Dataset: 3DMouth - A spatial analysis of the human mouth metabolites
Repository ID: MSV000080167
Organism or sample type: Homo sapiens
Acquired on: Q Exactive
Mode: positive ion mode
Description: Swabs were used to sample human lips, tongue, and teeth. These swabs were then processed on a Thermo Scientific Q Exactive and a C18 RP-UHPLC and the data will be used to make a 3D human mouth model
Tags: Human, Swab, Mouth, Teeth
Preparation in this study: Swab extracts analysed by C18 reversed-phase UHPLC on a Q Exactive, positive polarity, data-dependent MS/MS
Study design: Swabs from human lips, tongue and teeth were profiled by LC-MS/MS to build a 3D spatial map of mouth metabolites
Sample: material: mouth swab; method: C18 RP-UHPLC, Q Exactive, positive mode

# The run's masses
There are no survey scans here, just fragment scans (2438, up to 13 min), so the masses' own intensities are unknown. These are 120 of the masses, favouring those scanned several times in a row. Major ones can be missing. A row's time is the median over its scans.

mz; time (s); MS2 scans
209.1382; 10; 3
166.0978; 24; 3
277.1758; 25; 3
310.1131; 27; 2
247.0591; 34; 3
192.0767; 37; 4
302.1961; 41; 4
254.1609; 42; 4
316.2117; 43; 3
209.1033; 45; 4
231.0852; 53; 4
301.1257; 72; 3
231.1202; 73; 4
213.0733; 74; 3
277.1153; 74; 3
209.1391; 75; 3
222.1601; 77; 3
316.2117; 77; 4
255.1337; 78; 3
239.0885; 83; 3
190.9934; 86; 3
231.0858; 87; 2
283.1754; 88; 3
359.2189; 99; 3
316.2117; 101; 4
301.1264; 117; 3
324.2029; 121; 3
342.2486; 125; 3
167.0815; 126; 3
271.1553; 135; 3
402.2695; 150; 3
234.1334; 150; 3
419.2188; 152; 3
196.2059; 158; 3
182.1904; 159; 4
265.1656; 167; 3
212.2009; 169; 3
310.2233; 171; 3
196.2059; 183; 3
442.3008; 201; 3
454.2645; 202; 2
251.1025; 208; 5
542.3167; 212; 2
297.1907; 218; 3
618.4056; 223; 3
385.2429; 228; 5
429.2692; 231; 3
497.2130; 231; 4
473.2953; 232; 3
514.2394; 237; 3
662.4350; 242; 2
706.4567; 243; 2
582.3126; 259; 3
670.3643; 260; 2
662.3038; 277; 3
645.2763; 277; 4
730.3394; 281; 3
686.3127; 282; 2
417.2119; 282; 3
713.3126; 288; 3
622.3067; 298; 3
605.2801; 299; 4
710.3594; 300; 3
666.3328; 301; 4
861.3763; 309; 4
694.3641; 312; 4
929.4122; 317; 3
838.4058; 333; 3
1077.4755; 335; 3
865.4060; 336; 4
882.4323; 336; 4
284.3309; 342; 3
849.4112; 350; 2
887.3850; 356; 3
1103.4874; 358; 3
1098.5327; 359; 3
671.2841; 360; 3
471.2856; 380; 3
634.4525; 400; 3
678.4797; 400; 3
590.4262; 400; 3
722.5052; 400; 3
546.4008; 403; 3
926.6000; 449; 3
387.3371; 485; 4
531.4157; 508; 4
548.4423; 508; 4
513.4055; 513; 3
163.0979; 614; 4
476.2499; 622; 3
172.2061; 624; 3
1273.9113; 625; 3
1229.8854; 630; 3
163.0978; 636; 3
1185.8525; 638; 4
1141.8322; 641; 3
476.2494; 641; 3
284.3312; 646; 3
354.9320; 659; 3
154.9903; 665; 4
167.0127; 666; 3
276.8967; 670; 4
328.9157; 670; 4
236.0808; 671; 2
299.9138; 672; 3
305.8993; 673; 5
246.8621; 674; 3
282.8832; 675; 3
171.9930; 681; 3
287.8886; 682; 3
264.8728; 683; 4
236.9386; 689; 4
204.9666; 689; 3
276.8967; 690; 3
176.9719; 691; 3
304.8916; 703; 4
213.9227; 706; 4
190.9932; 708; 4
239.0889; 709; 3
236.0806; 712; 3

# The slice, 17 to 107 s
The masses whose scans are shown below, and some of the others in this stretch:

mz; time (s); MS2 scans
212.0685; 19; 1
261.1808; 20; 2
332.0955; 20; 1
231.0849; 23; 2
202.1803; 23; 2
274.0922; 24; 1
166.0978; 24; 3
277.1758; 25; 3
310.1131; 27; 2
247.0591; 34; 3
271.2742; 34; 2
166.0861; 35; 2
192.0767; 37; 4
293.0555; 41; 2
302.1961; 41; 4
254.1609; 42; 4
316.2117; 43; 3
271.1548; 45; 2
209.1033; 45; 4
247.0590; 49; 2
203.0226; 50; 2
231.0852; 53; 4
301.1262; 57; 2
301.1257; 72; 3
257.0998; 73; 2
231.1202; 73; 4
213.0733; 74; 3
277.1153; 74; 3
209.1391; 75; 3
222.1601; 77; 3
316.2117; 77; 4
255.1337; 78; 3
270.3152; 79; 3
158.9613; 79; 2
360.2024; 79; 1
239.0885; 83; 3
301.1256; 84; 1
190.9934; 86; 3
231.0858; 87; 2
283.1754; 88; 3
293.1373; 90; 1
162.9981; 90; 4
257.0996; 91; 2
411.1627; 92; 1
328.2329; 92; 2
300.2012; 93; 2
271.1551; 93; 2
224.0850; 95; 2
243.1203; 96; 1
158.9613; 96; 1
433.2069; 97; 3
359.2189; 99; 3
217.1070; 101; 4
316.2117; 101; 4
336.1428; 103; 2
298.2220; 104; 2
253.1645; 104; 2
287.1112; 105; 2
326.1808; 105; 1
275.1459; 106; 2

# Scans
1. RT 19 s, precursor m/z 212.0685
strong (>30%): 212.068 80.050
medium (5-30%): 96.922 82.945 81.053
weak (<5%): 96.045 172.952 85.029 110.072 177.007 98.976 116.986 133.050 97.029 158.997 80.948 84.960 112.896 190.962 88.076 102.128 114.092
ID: Ion formula C8H15KNO3+; adduct and structure open. Another ion of the same compound would help confirm this.
Peak assignments: 80.050 = C5H6N+; 85.029 = C4H5O2+ (loss of C4H10KNO); 96.045 = C5H6NO+; 212.068 = C8H15KNO3+ (precursor)

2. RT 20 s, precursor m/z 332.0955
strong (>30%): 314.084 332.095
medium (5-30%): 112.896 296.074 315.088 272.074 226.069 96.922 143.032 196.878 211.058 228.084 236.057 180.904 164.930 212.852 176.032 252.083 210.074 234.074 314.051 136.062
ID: [M+Na]+ of C11H19NO9. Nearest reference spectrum N-acetylneuraminate, CC(O)=NC1C(O)CC(O)(C(=O)O)OC1C(O)C(O)CO; the fit is partial, so an isomer is as likely. Class: Organooxygen compounds.
Peak assignments: 143.032 = C4H8NaO4+ (loss of C7H11NO5); 210.074 = C8H13NNaO4+ (loss of C3H6O5); 211.058 = C8H12NaO5+ (loss of C3H7NO4); 226.069 = C8H13NNaO5+ (loss of C3H6O4); 228.084 = C8H15NNaO5+ (loss of C3H4O4); 236.057 = C11H10NO5+; 252.083 = C10H15NNaO5+ (loss of CH4O4); 272.074 = C9H15NNaO7+ (loss of C2H4O2); 314.084 = C11H17NNaO8+ (loss of H2O); 332.095 = C11H19NNaO9+ (precursor)

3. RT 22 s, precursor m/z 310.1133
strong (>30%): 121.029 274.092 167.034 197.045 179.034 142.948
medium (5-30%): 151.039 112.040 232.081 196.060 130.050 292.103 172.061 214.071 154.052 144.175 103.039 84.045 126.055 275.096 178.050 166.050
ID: [M+H]+ of N-acetylneuraminate (C11H19NO9); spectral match. CC(O)=NC1C(O)CC(O)(C(=O)O)OC1C(O)C(O)CO Could also be Aceneuramic acid (CC(=O)NC(C(O)CC(=O)C(=O)O)C(O)C(O)C(O)CO). Belongs to Organooxygen compounds.
Peak assignments: 84.045 = C4H6NO+; 103.039 = C4H7O3+; 112.040 = C5H6NO2+ (loss of C6H14O7); 121.029 = C7H5O2+; 126.055 = C6H8NO2+ (loss of C5H12O7); 130.050 = C5H8NO3+ (loss of C6H12O6); 151.039 = C8H7O3+; 154.052 = C7H8NO3+; 166.050 = C8H8NO3+; 167.034 = C8H7O4+; 172.061 = C7H10NO4+ (loss of C4H10O5); 178.050 = C9H8NO3+; 179.034 = C9H7O4+; 196.060 = C9H10NO4+; 197.045 = C9H9O5+; 214.071 = C9H12NO5+; 232.081 = C9H14NO6+ (loss of C2H6O3); 274.092 = C11H16NO7+ (loss of 2 H2O); 292.103 = C11H18NO8+ (loss of H2O)

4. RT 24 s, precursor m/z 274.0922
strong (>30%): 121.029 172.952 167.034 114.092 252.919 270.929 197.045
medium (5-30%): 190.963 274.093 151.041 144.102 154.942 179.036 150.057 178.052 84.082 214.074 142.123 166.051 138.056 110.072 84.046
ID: Appears at about the same time as scan 3, and the two masses fit one molecule, C11H19NO9, as [M+H]+ there and [M+H-2H2O]+ here. So this ion is probably C11H16NO7+.
Peak assignments: 84.046 = C4H6NO+ (loss of C7H10O6); 84.082 = C5H10N+ (loss of C6H6O7); 114.092 = C6H12NO+ (loss of C5H4O6); 121.029 = C7H5O2+ (loss of C4H11NO5); 138.056 = C7H8NO2+ (loss of C4H8O5); 142.123 = C8H16NO+ (loss of C3O6); 144.102 = C7H14NO2+ (loss of C4H2O5); 150.057 = C8H8NO2+ (loss of C3H8O5); 151.041 = C8H7O3+ (loss of C3H9NO4); 166.051 = C8H8NO3+ (loss of C3H8O4); 167.034 = C8H7O4+ (loss of C3H9NO3); 178.052 = C9H8NO3+; 179.036 = C9H7O4+; 197.045 = C9H9O5+ (loss of C2H7NO2); 214.074 = C9H12NO5+ (loss of C2H4O2); 274.093 = C11H16NO7+ (precursor)

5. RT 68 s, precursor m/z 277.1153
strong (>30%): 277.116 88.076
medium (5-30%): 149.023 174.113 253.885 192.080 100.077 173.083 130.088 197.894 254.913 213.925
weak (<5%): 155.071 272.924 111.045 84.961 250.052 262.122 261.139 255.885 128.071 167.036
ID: Ion C12H18N2NaO4+, likely [M+Na]+ of C12H18N2O4; structure open. Class: Benzene and substituted derivatives. Another ion of the same compound would help confirm this.
Peak assignments: 88.076 = C4H10NO+ (loss of C8H8NNaO3); 100.077 = C5H10NO+ (loss of C7H8NNaO3); 111.045 = C6H7O2+ (loss of C6H11N2NaO2); 130.088 = C6H12NO2+ (loss of C6H6NNaO2); 149.023 = C8H5O3+; 174.113 = C8H16NO3+ (loss of C4H2NNaO); 277.116 = C12H18N2NaO4+ (precursor)

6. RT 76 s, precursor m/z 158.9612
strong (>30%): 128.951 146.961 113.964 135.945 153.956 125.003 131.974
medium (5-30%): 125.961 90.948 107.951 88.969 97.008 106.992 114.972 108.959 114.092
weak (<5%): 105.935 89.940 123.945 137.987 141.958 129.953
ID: Reads as inorganic or metal-containing ion.

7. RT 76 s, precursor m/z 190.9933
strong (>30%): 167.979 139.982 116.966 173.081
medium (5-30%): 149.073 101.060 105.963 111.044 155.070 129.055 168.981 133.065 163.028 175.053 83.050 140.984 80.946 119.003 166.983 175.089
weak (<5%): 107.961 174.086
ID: Reads as inorganic or metal-containing ion. A better scan would help confirm this.

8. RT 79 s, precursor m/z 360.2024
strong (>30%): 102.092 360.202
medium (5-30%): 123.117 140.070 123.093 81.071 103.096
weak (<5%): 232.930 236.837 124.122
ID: Ion C17H30NO7+, likely [M+H]+ of C17H29NO7; structure open.
Candidates for C17H29NO7 [M+H]+, with the chance of each: CC1(C)CC(OC(=O)CC(CC(=O)O)C(=O)O)CC(C)(C)N1CCO (in silico), p=13%; something else, p=87%
Peak assignments: 81.071 = C6H9+; 102.092 = C5H12NO+; 123.117 = C9H15+; 140.070 = C7H10NO2+; 360.202 = C17H30NO7+ (precursor)

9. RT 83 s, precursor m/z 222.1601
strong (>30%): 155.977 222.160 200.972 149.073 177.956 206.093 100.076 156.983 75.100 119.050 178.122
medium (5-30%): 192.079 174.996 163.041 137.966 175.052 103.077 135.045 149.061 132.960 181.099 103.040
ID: Ion C12H20N3O+, likely [M+H]+ of C12H19N3O; structure open. Some main peaks are unassigned, so the spectrum may be mixed.

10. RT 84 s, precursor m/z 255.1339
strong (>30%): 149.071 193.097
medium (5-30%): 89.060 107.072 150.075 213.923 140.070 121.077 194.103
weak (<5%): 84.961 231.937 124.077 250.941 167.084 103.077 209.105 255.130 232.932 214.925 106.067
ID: This mass peaks at the same time as that of scan 5, and the two masses fit one molecule, C12H18N2O4, as [M+Na]+ there and [M+H]+ here. Tentatively Cc1ccc(NC(=O)OCCOCCO)cc1N or a related isomer (C12H18N2O4, [M+H]+). Class: Benzene and substituted derivatives.
Candidates for C12H18N2O4 [M+H]+, with the chance of each: Cc1ccc(NC(=O)OCCOCCO)cc1N, p=39%; Cc1ccc(N)cc1NC(=O)OCCOCCO, p=21%; Cc1c(N)cccc1NC(=O)OCCOCCO, p=15%; something else, p=25%
Peak assignments: 89.060 = C4H9O2+ (loss of C8H10N2O2); 107.072 = C4H11O3+ (loss of C8H8N2O); 121.077 = C7H9N2+ (loss of C5H10O4); 140.070 = C7H10NO2+ (loss of C5H9NO2); 149.071 = C8H9N2O+ (loss of C4H10O3); 193.097 = C10H13N2O2+ (loss of C2H6O2)

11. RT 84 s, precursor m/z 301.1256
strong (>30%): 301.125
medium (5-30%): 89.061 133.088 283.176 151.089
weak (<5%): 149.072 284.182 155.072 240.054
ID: Ion C13H18N4NaO3+, likely [M+Na]+ of C13H18N4O3; structure open. Another ion of the same compound would help confirm this.
Peak assignments: 149.072 = C8H9N2O+ (loss of C5H9N2NaO2); 151.089 = C8H11N2O+ (loss of C5H7N2NaO2); 301.125 = C13H18N4NaO3+ (precursor)

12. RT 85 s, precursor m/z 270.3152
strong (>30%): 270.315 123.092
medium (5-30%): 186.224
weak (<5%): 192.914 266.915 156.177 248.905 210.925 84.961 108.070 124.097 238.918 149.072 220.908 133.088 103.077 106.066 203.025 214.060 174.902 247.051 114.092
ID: Tentative composition C18H40N+. A better scan would help confirm this.

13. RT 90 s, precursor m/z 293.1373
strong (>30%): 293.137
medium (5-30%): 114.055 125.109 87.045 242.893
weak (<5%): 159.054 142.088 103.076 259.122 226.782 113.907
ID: Ion C15H18N4NaO+, likely [M+Na]+ of C15H18N4O; structure open. Class: Benzene and substituted derivatives. Another ion of the same compound would help confirm this.
Peak assignments: 125.109 = C7H13N2+ (loss of C8H5N2NaO); 293.137 = C15H18N4NaO+ (precursor)

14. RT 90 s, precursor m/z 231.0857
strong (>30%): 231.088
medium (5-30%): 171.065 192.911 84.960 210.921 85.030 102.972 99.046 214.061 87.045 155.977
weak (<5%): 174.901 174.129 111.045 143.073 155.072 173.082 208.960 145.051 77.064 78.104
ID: Mass differences fit NH3 to 214.061, C2H4O2 to 171.065. Fragments with one fitting formula: 99.046 C5H7O2+, 87.045 C4H7O2+, 85.030 C4H5O2+. No confident formula. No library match.

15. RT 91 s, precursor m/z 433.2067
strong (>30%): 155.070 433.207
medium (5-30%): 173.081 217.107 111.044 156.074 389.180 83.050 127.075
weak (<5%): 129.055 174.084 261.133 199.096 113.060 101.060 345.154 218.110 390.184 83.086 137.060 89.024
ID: Tentatively 1,4,7,14,17,20-hexaoxacyclohexacosane-8,13,21,26-tetrone, O=C1CCCCC(=O)OCCOCCOC(=O)CCCCC(=O)OCCOCCO1 (C20H32O10, [M+H]+). Class: Carboxylic acids and derivatives.
Candidates for C20H32O10 [M+H]+, with the chance of each: 1,4,7,14,17,20-hexaoxacyclohexacosane-8,13,21,26-tetrone, O=C1CCCCC(=O)OCCOCCOC(=O)CCCCC(=O)OCCOCCO1, p=67%; something else, p=33%
Peak assignments: 83.050 = C5H7O+; 111.044 = C6H7O2+; 127.075 = C7H11O2+; 129.055 = C6H9O3+; 217.107 = C10H17O5+; 389.180 = C18H29O9+ (loss of C2H4O); 433.207 = C20H33O10+ (precursor)

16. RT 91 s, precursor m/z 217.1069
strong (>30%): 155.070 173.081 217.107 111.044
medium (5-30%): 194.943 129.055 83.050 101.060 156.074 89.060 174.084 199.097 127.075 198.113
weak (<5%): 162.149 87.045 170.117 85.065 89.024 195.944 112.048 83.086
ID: Tentative composition C10H17O5+.
Peak assignments: 83.050 = C5H7O+ (loss of C5H10O4); 87.045 = C4H7O2+ (loss of C6H10O3); 89.060 = C4H9O2+ (loss of C6H8O3); 101.060 = C5H9O2+ (loss of C5H8O3); 111.044 = C6H7O2+ (loss of C4H10O3); 127.075 = C7H11O2+ (loss of C3H6O3); 129.055 = C6H9O3+ (loss of C4H8O2); 199.097 = C10H15O4+ (loss of H2O); 217.107 = C10H17O5+ (precursor)

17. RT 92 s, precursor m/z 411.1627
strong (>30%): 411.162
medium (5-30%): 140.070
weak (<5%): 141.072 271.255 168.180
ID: Ion formula C18H28NaO9+; adduct and structure open. Another ion of the same compound would help confirm this.

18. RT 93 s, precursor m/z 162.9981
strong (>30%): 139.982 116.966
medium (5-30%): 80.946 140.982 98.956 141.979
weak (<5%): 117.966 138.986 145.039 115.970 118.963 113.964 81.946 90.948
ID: Reads as inorganic or metal-containing ion.

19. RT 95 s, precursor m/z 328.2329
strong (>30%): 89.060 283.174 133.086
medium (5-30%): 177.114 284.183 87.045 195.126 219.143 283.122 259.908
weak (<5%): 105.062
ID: Tentatively CCOCCOCCOCCOCCOCCOCCO (C14H30O7, [M+NH4]+). Class: Organooxygen compounds.
Candidates for C14H30O7 [M+NH4]+, with the chance of each: CCOCCOCCOCCOCCOCCOCCO, p=62%; something else, p=38%
Peak assignments: 87.045 = C4H7O2+; 89.060 = C4H9O2+; 177.114 = C8H17O4+; 283.174 = C12H27O7+ (loss of C2H7N)

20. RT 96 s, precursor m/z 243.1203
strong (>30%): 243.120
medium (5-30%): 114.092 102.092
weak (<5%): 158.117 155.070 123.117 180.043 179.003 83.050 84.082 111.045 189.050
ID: Ion formula C10H20NaO5+; adduct and structure open. Another ion of the same compound would help confirm this.

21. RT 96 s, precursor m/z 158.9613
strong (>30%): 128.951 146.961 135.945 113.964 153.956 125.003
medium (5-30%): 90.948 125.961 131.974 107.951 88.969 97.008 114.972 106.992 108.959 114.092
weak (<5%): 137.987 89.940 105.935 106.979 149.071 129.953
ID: Reads as salt cluster ion.

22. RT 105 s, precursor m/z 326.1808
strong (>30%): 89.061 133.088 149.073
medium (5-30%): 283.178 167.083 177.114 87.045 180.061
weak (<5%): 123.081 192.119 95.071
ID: Ion formula C13H28NO8+; adduct and structure open.
Peak assignments: 87.045 = C4H7O2+; 89.061 = C4H9O2+; 123.081 = C8H11O+; 177.114 = C8H17O4+ (loss of C5H11NO4); 283.178 = C12H27O7+ (loss of HNCO)

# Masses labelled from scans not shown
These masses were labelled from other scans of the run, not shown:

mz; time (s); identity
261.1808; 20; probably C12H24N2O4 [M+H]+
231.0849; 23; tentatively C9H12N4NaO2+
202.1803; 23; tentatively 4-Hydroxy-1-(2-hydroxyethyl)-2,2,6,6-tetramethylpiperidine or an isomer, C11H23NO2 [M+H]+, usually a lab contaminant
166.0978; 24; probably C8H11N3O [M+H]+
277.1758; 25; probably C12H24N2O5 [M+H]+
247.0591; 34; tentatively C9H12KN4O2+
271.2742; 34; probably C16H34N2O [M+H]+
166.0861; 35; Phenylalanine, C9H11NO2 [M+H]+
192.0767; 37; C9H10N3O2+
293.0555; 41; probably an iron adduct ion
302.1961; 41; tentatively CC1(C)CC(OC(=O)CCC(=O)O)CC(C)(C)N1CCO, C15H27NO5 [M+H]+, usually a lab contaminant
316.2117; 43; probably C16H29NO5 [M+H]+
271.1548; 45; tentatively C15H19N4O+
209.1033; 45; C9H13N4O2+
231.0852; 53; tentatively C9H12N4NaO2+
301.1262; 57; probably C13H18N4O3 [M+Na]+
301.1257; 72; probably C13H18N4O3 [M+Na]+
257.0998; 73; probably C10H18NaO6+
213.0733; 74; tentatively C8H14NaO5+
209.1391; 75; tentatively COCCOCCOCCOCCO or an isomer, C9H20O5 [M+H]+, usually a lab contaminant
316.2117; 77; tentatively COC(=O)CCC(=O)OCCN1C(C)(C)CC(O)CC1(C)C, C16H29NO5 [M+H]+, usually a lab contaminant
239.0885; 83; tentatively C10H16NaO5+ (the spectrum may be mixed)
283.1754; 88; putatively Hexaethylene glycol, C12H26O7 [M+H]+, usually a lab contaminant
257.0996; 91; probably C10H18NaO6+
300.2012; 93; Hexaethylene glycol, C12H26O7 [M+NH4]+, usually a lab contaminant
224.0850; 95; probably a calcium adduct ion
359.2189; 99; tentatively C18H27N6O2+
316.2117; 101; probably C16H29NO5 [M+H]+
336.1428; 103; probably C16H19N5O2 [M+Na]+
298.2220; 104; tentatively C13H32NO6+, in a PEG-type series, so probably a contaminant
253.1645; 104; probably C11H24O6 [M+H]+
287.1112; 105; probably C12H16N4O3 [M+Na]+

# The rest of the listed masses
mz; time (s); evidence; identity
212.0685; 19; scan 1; probably C8H15KNO3+
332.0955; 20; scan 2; tentatively N-acetylneuraminate or an isomer, C11H19NO9 [M+Na]+
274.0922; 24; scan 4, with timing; probably [M+H-2H2O]+ of the molecule that gives 310.1131 (putatively N-acetylneuraminate or an isomer)
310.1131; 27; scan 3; putatively N-acetylneuraminate or an isomer, C11H19NO9 [M+H]+
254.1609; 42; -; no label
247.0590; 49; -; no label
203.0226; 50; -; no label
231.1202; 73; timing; probably [M+Na]+ of the molecule that gives 209.1391 (tentatively COCCOCCOCCOCCO or an isomer), usually a lab contaminant
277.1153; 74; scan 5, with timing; probably [M+Na]+ of the molecule that gives 255.1337 (tentatively Cc1ccc(NC(=O)OCCOCCO)cc1N or an isomer)
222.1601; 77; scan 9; probably C12H19N3O [M+H]+ (the spectrum may be mixed)
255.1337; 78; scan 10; tentatively Cc1ccc(NC(=O)OCCOCCO)cc1N or an isomer, C12H18N2O4 [M+H]+
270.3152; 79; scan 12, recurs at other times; tentatively C18H40N+ (perhaps background, or a peak's tail)
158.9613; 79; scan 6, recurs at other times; probably an inorganic or metal-containing ion (perhaps background, or a peak's tail)
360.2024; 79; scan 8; probably C17H29NO7 [M+H]+
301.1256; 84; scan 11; probably C13H18N4O3 [M+Na]+
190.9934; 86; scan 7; probably an inorganic or metal-containing ion
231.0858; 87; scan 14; no label
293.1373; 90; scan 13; probably C15H18N4O [M+Na]+
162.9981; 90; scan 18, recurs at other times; probably an inorganic or metal-containing ion (perhaps background, or a peak's tail)
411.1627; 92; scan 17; probably C18H28NaO9+
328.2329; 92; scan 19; tentatively CCOCCOCCOCCOCCOCCOCCO, C14H30O7 [M+NH4]+, usually a lab contaminant
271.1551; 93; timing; probably [M+H]+ of the molecule that gives 293.1373 (C15H18N4O)
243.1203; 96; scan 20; probably C10H20NaO5+
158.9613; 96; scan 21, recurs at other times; probably a salt cluster ion (perhaps background, or a peak's tail)
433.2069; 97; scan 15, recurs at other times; tentatively 1,4,7,14,17,20-hexaoxacyclohexacosane-8,13,21,26-tetrone, C20H32O10 [M+H]+, usually a lab contaminant (perhaps background, or a peak's tail)
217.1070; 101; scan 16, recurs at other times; tentatively C10H17O5+ (perhaps background, or a peak's tail)
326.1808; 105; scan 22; C13H28NO8+
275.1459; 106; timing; probably [M+Na]+ of the molecule that gives 253.1645 (C11H24O6)

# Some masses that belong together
- At 27 s, 2 masses probably come from one molecule, putatively N-acetylneuraminate or an isomer (C11H19NO9): 310.1131 [M+H]+ and 274.0922 [M+H-2H2O]+.
- At 75 s, 2 masses probably come from one molecule, tentatively COCCOCCOCCOCCO or an isomer (C9H20O5), usually a lab contaminant: 209.1391 [M+H]+ and 231.1202 [M+Na]+.
- At 78 s, 2 masses probably come from one molecule, tentatively Cc1ccc(NC(=O)OCCOCCO)cc1N or an isomer (C12H18N2O4): 255.1337 [M+H]+ and 277.1153 [M+Na]+.
- At 90 s, 2 masses probably come from one molecule, C15H18N4O: 293.1373 [M+Na]+ and 271.1551 [M+H]+.
- At 104 s, 2 masses probably come from one molecule, C11H24O6: 253.1645 [M+H]+ and 275.1459 [M+Na]+.